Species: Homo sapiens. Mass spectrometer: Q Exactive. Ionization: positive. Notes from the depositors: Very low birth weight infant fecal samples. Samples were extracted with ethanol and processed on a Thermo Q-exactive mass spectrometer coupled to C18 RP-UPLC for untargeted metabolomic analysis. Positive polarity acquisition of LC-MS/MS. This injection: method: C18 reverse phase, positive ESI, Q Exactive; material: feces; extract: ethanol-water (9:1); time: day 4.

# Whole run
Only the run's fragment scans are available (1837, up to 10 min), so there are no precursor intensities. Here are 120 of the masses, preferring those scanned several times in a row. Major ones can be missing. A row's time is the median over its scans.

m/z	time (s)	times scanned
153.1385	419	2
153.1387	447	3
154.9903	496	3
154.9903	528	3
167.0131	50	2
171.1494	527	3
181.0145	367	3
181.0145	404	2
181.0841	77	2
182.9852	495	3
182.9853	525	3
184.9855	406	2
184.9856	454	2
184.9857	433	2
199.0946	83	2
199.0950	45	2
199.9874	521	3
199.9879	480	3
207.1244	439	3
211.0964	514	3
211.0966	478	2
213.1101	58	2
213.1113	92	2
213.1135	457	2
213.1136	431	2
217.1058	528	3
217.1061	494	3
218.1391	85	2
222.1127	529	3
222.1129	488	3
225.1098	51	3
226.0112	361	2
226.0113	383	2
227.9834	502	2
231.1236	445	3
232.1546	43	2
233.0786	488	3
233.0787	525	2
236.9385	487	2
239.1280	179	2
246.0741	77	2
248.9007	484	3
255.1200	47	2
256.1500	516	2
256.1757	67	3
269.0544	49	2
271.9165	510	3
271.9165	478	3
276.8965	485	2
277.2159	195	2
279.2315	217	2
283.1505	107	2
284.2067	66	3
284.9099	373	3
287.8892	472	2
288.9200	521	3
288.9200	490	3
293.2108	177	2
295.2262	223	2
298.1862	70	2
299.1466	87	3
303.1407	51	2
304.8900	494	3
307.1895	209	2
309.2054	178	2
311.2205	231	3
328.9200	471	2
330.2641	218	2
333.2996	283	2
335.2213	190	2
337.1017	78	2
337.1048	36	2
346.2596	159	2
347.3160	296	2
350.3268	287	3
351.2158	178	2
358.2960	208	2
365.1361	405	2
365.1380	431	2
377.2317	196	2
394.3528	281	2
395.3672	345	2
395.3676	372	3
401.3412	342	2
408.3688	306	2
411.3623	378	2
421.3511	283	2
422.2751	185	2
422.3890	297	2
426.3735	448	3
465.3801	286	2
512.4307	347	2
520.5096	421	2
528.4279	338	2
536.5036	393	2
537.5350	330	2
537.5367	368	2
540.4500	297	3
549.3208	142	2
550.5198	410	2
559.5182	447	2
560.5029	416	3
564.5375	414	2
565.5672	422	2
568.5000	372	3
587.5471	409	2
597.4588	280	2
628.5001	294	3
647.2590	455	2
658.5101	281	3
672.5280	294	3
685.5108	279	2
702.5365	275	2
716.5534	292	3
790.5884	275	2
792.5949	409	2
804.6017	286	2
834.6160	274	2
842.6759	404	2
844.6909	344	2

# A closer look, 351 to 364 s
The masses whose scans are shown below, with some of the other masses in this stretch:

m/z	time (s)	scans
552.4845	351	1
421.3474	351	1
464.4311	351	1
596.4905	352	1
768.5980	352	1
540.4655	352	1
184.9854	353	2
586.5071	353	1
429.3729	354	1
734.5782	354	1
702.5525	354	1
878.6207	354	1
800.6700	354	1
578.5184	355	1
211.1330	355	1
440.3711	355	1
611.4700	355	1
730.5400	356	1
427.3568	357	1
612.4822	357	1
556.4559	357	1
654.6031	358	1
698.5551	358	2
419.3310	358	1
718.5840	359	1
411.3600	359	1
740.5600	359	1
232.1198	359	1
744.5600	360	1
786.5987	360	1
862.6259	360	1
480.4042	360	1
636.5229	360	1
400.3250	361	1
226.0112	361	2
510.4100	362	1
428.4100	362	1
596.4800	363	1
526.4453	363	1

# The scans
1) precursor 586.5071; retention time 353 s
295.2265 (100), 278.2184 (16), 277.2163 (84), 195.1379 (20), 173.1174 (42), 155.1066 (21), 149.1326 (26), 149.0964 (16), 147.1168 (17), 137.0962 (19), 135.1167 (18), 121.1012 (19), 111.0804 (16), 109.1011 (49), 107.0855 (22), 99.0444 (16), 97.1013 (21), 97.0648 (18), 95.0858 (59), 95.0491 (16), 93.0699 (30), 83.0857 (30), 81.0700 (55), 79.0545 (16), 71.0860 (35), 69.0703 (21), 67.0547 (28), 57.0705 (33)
Best ion formula, uncertain: C34H68NO6+. The call may need more than this one scan. Confidence 0.59.
Fragment ions: 295.2265 C18H31O3+ | 277.2163 C18H29O2+ | 195.1379 C12H19O2+ | 173.1174 C9H17O3+ | 155.1066 C9H15O2+ | 149.1326 C11H17+ | 149.0964 C10H13O+ | 147.1168 C11H15+ | 137.0962 C9H13O+ | 135.1167 C10H15+ | 121.1012 C9H13+ | 111.0804 C7H11O+ | 109.1011 C8H13+ | 107.0855 C8H11+ | 99.0444 C5H7O2+ | 97.1013 C7H13+ | 97.0648 C6H9O+ | 95.0858 C7H11+ | 95.0491 C6H7O+ | 93.0699 C7H9+ | 83.0857 C6H11+ | 81.0700 C6H9+ | 79.0545 C6H7+ | 71.0860 C5H11+ | 69.0703 C5H9+ | 67.0547 C5H7+ | 57.0705 C4H9+

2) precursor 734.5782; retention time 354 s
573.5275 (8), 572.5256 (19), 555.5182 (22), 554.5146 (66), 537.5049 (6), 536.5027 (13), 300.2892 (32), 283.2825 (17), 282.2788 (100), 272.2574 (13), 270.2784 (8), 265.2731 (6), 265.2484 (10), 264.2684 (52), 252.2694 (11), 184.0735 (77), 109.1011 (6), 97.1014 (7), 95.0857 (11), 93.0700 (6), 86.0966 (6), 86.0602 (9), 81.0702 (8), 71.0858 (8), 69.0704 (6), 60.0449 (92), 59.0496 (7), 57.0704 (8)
Neutral losses: C6H10O5 to 572.5256, C6H12O6 to 554.5146. Fragments with one fitting formula: 109.1011 C8H13+, 97.1014 C7H13+, 95.0857 C7H11+, 93.0700 C7H9+, 86.0966 C5H12N+, 86.0602 C4H8NO+, 81.0702 C6H9+, 71.0858 C5H11+, 69.0704 C5H9+, 60.0449 C2H6NO+, 59.0496 C3H7O+, 57.0704 C4H9+. No confident formula. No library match.

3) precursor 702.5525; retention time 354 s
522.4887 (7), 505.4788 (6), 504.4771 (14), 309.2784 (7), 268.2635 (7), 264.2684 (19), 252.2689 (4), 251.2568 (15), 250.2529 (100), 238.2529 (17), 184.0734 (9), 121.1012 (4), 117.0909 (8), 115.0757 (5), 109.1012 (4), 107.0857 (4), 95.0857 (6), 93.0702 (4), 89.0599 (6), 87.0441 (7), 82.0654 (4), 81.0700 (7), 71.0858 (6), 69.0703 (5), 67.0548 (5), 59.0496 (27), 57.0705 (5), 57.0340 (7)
Likely formula C39H75NO9 ([M+H]+, ion C39H76NO9+). Confidence 0.99.
Fragment ions: 522.4887 C33H64NO3+ | 504.4771 C33H62NO2+ | 309.2784 C20H37O2+ | 268.2635 C17H34NO+ | 264.2684 C18H34N+ | 252.2689 C17H34N+ | 250.2529 C17H32N+ | 238.2529 C16H32N+ | 121.1012 C9H13+ | 117.0909 C6H13O2+ | 115.0757 C6H11O2+ | 109.1012 C8H13+ | 107.0857 C8H11+ | 95.0857 C7H11+ | 93.0702 C7H9+ | 87.0441 C4H7O2+ | 81.0700 C6H9+ | 71.0858 C5H11+ | 69.0703 C5H9+ | 67.0548 C5H7+ | 59.0496 C3H7O+ | 57.0705 C4H9+ | 57.0340 C3H5O+

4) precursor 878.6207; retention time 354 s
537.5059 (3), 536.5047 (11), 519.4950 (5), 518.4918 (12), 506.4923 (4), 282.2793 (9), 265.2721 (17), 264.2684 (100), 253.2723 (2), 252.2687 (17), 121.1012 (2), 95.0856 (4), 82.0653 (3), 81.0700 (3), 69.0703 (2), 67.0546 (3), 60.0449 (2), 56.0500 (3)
A weak lead: Hex2Cer 34:1;O3, C46H87NO14, [M+H]+. Confidence 0.72.
Fragment ions: 536.5047 C34H66NO3+ | 518.4918 C34H64NO2+ | 282.2793 C18H36NO+ | 264.2684 C18H34N+ | 252.2687 C17H34N+ | 95.0856 C7H11+

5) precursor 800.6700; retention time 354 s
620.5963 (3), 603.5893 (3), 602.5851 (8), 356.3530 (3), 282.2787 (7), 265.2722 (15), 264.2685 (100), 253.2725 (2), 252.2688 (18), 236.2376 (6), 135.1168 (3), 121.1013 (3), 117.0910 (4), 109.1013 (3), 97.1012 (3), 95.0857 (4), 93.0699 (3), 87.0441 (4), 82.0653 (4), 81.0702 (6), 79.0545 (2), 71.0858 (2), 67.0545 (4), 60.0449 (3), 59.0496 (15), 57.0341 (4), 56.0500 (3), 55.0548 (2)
Fragments with one fitting formula: 81.0702 C6H9+, 59.0496 C3H7O+. No confident formula. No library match.

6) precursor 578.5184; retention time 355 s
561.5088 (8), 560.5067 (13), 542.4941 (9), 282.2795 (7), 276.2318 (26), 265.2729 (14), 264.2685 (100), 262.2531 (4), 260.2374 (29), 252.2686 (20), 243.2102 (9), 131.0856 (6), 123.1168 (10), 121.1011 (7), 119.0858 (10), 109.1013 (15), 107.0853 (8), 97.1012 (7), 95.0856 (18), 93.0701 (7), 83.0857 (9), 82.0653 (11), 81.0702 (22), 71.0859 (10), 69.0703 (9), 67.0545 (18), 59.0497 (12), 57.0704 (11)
A weak lead: Cer 36:3;O3, C36H67NO4, [M+H]+. Confidence 0.81.
Fragment ions: 560.5067 C36H66NO3+ | 542.4941 C36H64NO2+ | 282.2795 C18H36NO+ | 276.2318 C18H30NO+ | 264.2685 C18H34N+ | 262.2531 C18H32N+ | 260.2374 C18H30N+ | 252.2686 C17H34N+ | 243.2102 C18H27+ | 131.0856 C10H11+ | 123.1168 C9H15+ | 121.1011 C9H13+ | 119.0858 C9H11+ | 109.1013 C8H13+ | 107.0853 C8H11+ | 97.1012 C7H13+ | 95.0856 C7H11+ | 93.0701 C7H9+ | 83.0857 C6H11+ | 82.0653 C5H8N+ | 81.0702 C6H9+ | 71.0859 C5H11+ | 69.0703 C5H9+ | 67.0545 C5H7+ | 59.0497 C3H7O+ | 57.0704 C4H9+

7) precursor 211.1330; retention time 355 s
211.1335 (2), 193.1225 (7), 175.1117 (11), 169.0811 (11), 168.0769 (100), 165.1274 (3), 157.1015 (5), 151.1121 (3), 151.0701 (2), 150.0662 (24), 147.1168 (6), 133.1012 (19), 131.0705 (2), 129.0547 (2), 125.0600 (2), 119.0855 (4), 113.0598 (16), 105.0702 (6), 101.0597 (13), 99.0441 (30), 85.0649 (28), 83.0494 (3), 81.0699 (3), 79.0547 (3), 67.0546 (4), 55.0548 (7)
Likely formula C12H18O3 ([M+H]+, ion C12H19O3+).

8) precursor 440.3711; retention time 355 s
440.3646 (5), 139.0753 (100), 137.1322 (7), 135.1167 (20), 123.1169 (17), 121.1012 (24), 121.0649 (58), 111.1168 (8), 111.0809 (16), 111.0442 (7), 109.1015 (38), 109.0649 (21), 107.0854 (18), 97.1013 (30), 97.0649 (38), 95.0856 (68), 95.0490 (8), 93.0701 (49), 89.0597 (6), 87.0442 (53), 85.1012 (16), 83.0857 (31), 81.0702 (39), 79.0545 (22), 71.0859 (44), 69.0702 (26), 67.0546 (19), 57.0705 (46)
Fragments with one fitting formula: 137.1322 C10H17+, 135.1167 C10H15+, 123.1169 C9H15+, 121.1012 C9H13+, 111.1168 C8H15+, 111.0809 C7H11O+, 109.1015 C8H13+, 107.0854 C8H11+, 97.1013 C7H13+, 95.0856 C7H11+, 93.0701 C7H9+, 89.0597 C4H9O2+, 87.0442 C4H7O2+, 85.1012 C6H13+, 83.0857 C6H11+, 81.0702 C6H9+, 79.0545 C6H7+, 71.0859 C5H11+, 69.0702 C5H9+, 67.0546 C5H7+, 57.0705 C4H9+. Formula candidates: C26H50NO4+, score 0.47. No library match.

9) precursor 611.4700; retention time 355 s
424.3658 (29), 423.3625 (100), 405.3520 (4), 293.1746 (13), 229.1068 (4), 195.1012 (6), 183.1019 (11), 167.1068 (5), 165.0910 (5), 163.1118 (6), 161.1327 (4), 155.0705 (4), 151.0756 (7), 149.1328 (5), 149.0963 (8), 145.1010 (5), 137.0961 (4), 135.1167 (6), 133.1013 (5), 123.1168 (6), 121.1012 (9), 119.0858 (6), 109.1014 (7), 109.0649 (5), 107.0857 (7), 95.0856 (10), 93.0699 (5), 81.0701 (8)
Fragments with one fitting formula: 135.1167 C10H15+, 123.1168 C9H15+, 121.1012 C9H13+, 119.0858 C9H11+, 109.1014 C8H13+, 107.0857 C8H11+, 95.0856 C7H11+, 93.0699 C7H9+, 81.0701 C6H9+. Formula candidates: C39H63O5+, score 0.16. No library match.

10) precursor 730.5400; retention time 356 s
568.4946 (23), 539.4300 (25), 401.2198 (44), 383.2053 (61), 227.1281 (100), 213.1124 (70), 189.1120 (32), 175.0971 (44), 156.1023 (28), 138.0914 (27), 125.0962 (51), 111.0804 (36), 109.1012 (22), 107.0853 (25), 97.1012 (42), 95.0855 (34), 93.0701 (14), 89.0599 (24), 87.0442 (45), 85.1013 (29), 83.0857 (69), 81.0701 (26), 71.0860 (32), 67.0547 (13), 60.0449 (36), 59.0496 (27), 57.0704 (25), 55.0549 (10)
Formula candidates: C40H77NO8P+, score 0.55; C47H72NO5+, score 0.22. Top candidate: [M+H]+ of C40H76NO8P. Under C40H77NO8P+: assigned product ions: 568.4946 C34H66NO5+, 227.1281 C12H19O4+, 213.1124 C11H17O4+, 189.1120 C9H17O4+, 175.0971 C8H15O4+, 156.1023 C8H14NO2+, 138.0914 C8H12NO+, 125.0962 C8H13O+, 111.0804 C7H11O+, 109.1012 C8H13+, 107.0853 C8H11+, 97.1012 C7H13+, 95.0855 C7H11+, 93.0701 C7H9+, 87.0442 C4H7O2+, 85.1013 C6H13+, 83.0857 C6H11+, 81.0701 C6H9+, 71.0860 C5H11+, 67.0547 C5H7+, 60.0449 C2H6NO+, 59.0496 C3H7O+, 57.0704 C4H9+, 55.0549 C4H7+. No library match.

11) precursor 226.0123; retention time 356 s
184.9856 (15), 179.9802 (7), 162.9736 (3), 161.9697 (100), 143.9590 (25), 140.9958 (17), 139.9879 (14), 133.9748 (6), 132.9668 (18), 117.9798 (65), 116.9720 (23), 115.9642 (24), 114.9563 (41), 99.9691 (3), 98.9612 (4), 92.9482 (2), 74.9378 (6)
Likely inorganic or metal-containing ion. Confidence 0.80.

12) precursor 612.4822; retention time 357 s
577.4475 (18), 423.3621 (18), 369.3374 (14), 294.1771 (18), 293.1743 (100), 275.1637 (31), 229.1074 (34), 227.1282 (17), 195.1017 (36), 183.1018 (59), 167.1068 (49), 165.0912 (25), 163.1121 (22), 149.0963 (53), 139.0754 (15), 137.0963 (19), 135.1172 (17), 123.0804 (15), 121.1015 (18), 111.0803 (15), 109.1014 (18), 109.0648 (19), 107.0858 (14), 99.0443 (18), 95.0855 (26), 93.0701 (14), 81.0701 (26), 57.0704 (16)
Best ion formula, uncertain: C35H66NO7+. Confidence 0.58.
Fragment ions: 577.4475 C35H61O6+ | 369.3374 C23H45O3+ | 293.1743 C17H25O4+ | 275.1637 C17H23O3+ | 229.1074 C11H17O5+ | 227.1282 C12H19O4+ | 195.1017 C11H15O3+ | 183.1018 C10H15O3+ | 167.1068 C10H15O2+ | 165.0912 C10H13O2+ | 163.1121 C11H15O+ | 149.0963 C10H13O+ | 139.0754 C8H11O2+ | 137.0963 C9H13O+ | 135.1172 C10H15+ | 123.0804 C8H11O+ | 121.1015 C9H13+ | 111.0803 C7H11O+ | 109.1014 C8H13+ | 109.0648 C7H9O+ | 107.0858 C8H11+ | 99.0443 C5H7O2+ | 95.0855 C7H11+ | 93.0701 C7H9+ | 81.0701 C6H9+ | 57.0704 C4H9+

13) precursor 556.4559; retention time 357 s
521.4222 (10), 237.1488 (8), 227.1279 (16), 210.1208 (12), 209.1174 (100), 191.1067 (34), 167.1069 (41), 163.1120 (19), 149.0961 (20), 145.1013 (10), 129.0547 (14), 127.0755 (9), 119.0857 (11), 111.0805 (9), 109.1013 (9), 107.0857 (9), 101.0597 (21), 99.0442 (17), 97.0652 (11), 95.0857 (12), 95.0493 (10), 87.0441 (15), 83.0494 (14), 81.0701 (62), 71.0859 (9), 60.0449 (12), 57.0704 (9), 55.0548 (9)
Likely formula C32H58O6 ([M+NH4]+, ion C32H62NO6+). Confidence 0.83.
Fragment ions: 521.4222 C32H57O5+ | 237.1488 C14H21O3+ | 227.1279 C12H19O4+ | 209.1174 C12H17O3+ | 191.1067 C12H15O2+ | 167.1069 C10H15O2+ | 163.1120 C11H15O+ | 149.0961 C10H13O+ | 145.1013 C11H13+ | 129.0547 C6H9O3+ | 127.0755 C7H11O2+ | 119.0857 C9H11+ | 111.0805 C7H11O+ | 109.1013 C8H13+ | 107.0857 C8H11+ | 101.0597 C5H9O2+ | 99.0442 C5H7O2+ | 97.0652 C6H9O+ | 95.0857 C7H11+ | 95.0493 C6H7O+ | 87.0441 C4H7O2+ | 83.0494 C5H7O+ | 81.0701 C6H9+ | 71.0859 C5H11+ | 57.0704 C4H9+ | 55.0548 C4H7+

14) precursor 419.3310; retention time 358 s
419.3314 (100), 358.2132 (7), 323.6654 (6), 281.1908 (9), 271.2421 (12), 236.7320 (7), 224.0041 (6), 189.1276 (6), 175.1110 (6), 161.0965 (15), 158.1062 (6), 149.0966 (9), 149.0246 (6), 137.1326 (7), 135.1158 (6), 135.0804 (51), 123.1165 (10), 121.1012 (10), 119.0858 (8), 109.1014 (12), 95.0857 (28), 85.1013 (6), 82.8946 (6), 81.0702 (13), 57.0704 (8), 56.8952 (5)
Best ion formula, uncertain: C30H43O+. Confidence 0.61.
Fragment ions: 419.3314 precursor | 281.1908 C20H25O+ | 271.2421 C20H31+ | 189.1276 C13H17O+ | 175.1110 C12H15O+ | 161.0965 C11H13O+ | 149.0966 C10H13O+ | 137.1326 C10H17+ | 135.0804 C9H11O+ | 123.1165 C9H15+ | 121.1012 C9H13+ | 119.0858 C9H11+ | 109.1014 C8H13+ | 95.0857 C7H11+ | 85.1013 C6H13+ | 81.0702 C6H9+ | 57.0704 C4H9+

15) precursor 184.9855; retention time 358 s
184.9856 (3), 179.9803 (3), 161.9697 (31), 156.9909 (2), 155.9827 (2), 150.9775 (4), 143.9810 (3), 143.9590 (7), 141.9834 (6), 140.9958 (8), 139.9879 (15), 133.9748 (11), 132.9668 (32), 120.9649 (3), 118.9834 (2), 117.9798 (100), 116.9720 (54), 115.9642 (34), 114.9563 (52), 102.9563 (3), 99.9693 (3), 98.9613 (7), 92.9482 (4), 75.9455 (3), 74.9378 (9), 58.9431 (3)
Likely inorganic or metal-containing ion. Confidence 0.80.

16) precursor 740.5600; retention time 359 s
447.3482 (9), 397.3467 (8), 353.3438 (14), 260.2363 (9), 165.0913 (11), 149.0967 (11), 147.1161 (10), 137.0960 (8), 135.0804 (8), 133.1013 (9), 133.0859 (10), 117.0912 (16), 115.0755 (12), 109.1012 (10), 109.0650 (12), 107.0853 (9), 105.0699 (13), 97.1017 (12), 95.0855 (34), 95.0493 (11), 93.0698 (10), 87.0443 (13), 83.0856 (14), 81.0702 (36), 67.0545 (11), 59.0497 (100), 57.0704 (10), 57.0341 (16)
Probably HexCer 34:0;O3, C40H79NO9, as [M+Na]+. This ion alone may not settle the call. Confidence 0.82.
Fragment ions: 353.3438 C23H45O2+ | 165.0913 C10H13O2+ | 149.0967 C10H13O+ | 147.1161 C11H15+ | 137.0960 C9H13O+ | 135.0804 C9H11O+ | 133.1013 C10H13+ | 117.0912 C6H13O2+ | 115.0755 C6H11O2+ | 109.1012 C8H13+ | 109.0650 C7H9O+ | 107.0853 C8H11+ | 105.0699 C8H9+ | 97.1017 C7H13+ | 95.0855 C7H11+ | 95.0493 C6H7O+ | 93.0698 C7H9+ | 87.0443 C4H7O2+ | 83.0856 C6H11+ | 81.0702 C6H9+ | 67.0545 C5H7+ | 59.0497 C3H7O+ | 57.0704 C4H9+ | 57.0341 C3H5O+

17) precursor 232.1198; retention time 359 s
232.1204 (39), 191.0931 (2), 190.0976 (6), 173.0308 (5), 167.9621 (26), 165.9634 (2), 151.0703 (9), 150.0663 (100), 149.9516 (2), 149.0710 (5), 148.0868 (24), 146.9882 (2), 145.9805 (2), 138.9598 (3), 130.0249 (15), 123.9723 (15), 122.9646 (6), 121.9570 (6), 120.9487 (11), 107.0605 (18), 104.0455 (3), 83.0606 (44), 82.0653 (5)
Likely formula C11H13N5O ([M+H]+, ion C11H14N5O+). Confidence 0.83.
Fragment ions: 232.1204 precursor | 190.0976 C10H12N3O+ | 150.0663 C7H8N3O+ | 149.0710 C8H9N2O+ | 148.0868 C8H10N3+ | 107.0605 C6H7N2+ | 83.0606 C4H7N2+ | 82.0653 C5H8N+

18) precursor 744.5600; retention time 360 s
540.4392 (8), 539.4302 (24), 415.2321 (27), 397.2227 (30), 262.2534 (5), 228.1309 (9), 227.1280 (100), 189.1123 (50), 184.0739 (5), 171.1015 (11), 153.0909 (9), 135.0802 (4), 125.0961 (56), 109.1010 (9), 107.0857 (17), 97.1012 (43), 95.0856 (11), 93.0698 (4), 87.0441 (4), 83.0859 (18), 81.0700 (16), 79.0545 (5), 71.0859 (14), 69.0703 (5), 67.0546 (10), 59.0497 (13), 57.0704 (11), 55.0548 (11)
Best ion formula, uncertain: C41H78NO10+.
Fragment ions: 539.4302 C32H59O6+ | 415.2321 C21H35O8+ | 397.2227 C21H33O7+ | 262.2534 C18H32N+ | 227.1280 C12H19O4+ | 189.1123 C9H17O4+ | 171.1015 C9H15O3+ | 153.0909 C9H13O2+ | 135.0802 C9H11O+ | 125.0961 C8H13O+ | 109.1010 C8H13+ | 107.0857 C8H11+ | 97.1012 C7H13+ | 95.0856 C7H11+ | 87.0441 C4H7O2+ | 83.0859 C6H11+ | 81.0700 C6H9+ | 79.0545 C6H7+ | 71.0859 C5H11+ | 69.0703 C5H9+ | 67.0546 C5H7+ | 59.0497 C3H7O+ | 57.0704 C4H9+ | 55.0548 C4H7+

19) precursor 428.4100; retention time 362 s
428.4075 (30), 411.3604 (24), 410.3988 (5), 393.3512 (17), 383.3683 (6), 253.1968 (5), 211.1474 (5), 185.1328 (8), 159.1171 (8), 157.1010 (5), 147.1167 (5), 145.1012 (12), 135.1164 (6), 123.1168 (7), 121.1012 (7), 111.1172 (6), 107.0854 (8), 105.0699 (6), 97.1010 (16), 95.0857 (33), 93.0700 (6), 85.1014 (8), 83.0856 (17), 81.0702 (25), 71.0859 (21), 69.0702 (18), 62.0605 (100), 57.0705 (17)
Likely formula C26H53NO3 ([M+H]+, ion C26H54NO3+). Confidence 0.82.
Fragment ions: 428.4075 precursor | 410.3988 C26H52NO2+ | 159.1171 C12H15+ | 147.1167 C11H15+ | 145.1012 C11H13+ | 135.1164 C10H15+ | 123.1168 C9H15+ | 121.1012 C9H13+ | 111.1172 C8H15+ | 107.0854 C8H11+ | 105.0699 C8H9+ | 97.1010 C7H13+ | 95.0857 C7H11+ | 93.0700 C7H9+ | 85.1014 C6H13+ | 83.0856 C6H11+ | 81.0702 C6H9+ | 71.0859 C5H11+ | 69.0702 C5H9+ | 62.0605 C2H8NO+ | 57.0705 C4H9+

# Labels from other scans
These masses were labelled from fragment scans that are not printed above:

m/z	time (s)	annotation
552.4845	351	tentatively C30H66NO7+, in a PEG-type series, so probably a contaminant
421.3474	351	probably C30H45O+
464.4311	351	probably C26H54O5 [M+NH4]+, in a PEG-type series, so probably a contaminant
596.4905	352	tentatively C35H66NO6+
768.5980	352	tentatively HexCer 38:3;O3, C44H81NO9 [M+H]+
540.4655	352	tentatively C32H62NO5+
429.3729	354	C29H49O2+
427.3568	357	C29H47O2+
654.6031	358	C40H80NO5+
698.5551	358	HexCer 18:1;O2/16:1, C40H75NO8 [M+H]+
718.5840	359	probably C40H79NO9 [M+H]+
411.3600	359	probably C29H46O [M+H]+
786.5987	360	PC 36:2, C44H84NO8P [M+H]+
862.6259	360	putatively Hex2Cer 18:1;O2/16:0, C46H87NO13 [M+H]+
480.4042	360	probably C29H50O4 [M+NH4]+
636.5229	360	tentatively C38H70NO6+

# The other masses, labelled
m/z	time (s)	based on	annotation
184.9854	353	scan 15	probably an inorganic or metal-containing ion
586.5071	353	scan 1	tentatively C34H68NO6+
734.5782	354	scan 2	unknown
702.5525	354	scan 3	probably C39H75NO9 [M+H]+
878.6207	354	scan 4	tentatively Hex2Cer 34:1;O3, C46H87NO14 [M+H]+
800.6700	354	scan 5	unknown
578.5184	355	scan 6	tentatively Cer 36:3;O3, C36H67NO4 [M+H]+
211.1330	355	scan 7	probably C12H18O3 [M+H]+
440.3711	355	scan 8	unknown
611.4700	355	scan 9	unknown
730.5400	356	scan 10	unknown
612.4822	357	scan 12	tentatively C35H66NO7+
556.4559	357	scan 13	probably C32H58O6 [M+NH4]+
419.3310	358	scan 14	tentatively C30H43O+
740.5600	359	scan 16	likely HexCer 34:0;O3, C40H79NO9 [M+Na]+
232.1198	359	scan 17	probably C11H13N5O [M+H]+
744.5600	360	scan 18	tentatively C41H78NO10+
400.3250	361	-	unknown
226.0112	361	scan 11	probably an inorganic or metal-containing ion
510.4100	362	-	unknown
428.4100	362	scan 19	probably C26H53NO3 [M+H]+
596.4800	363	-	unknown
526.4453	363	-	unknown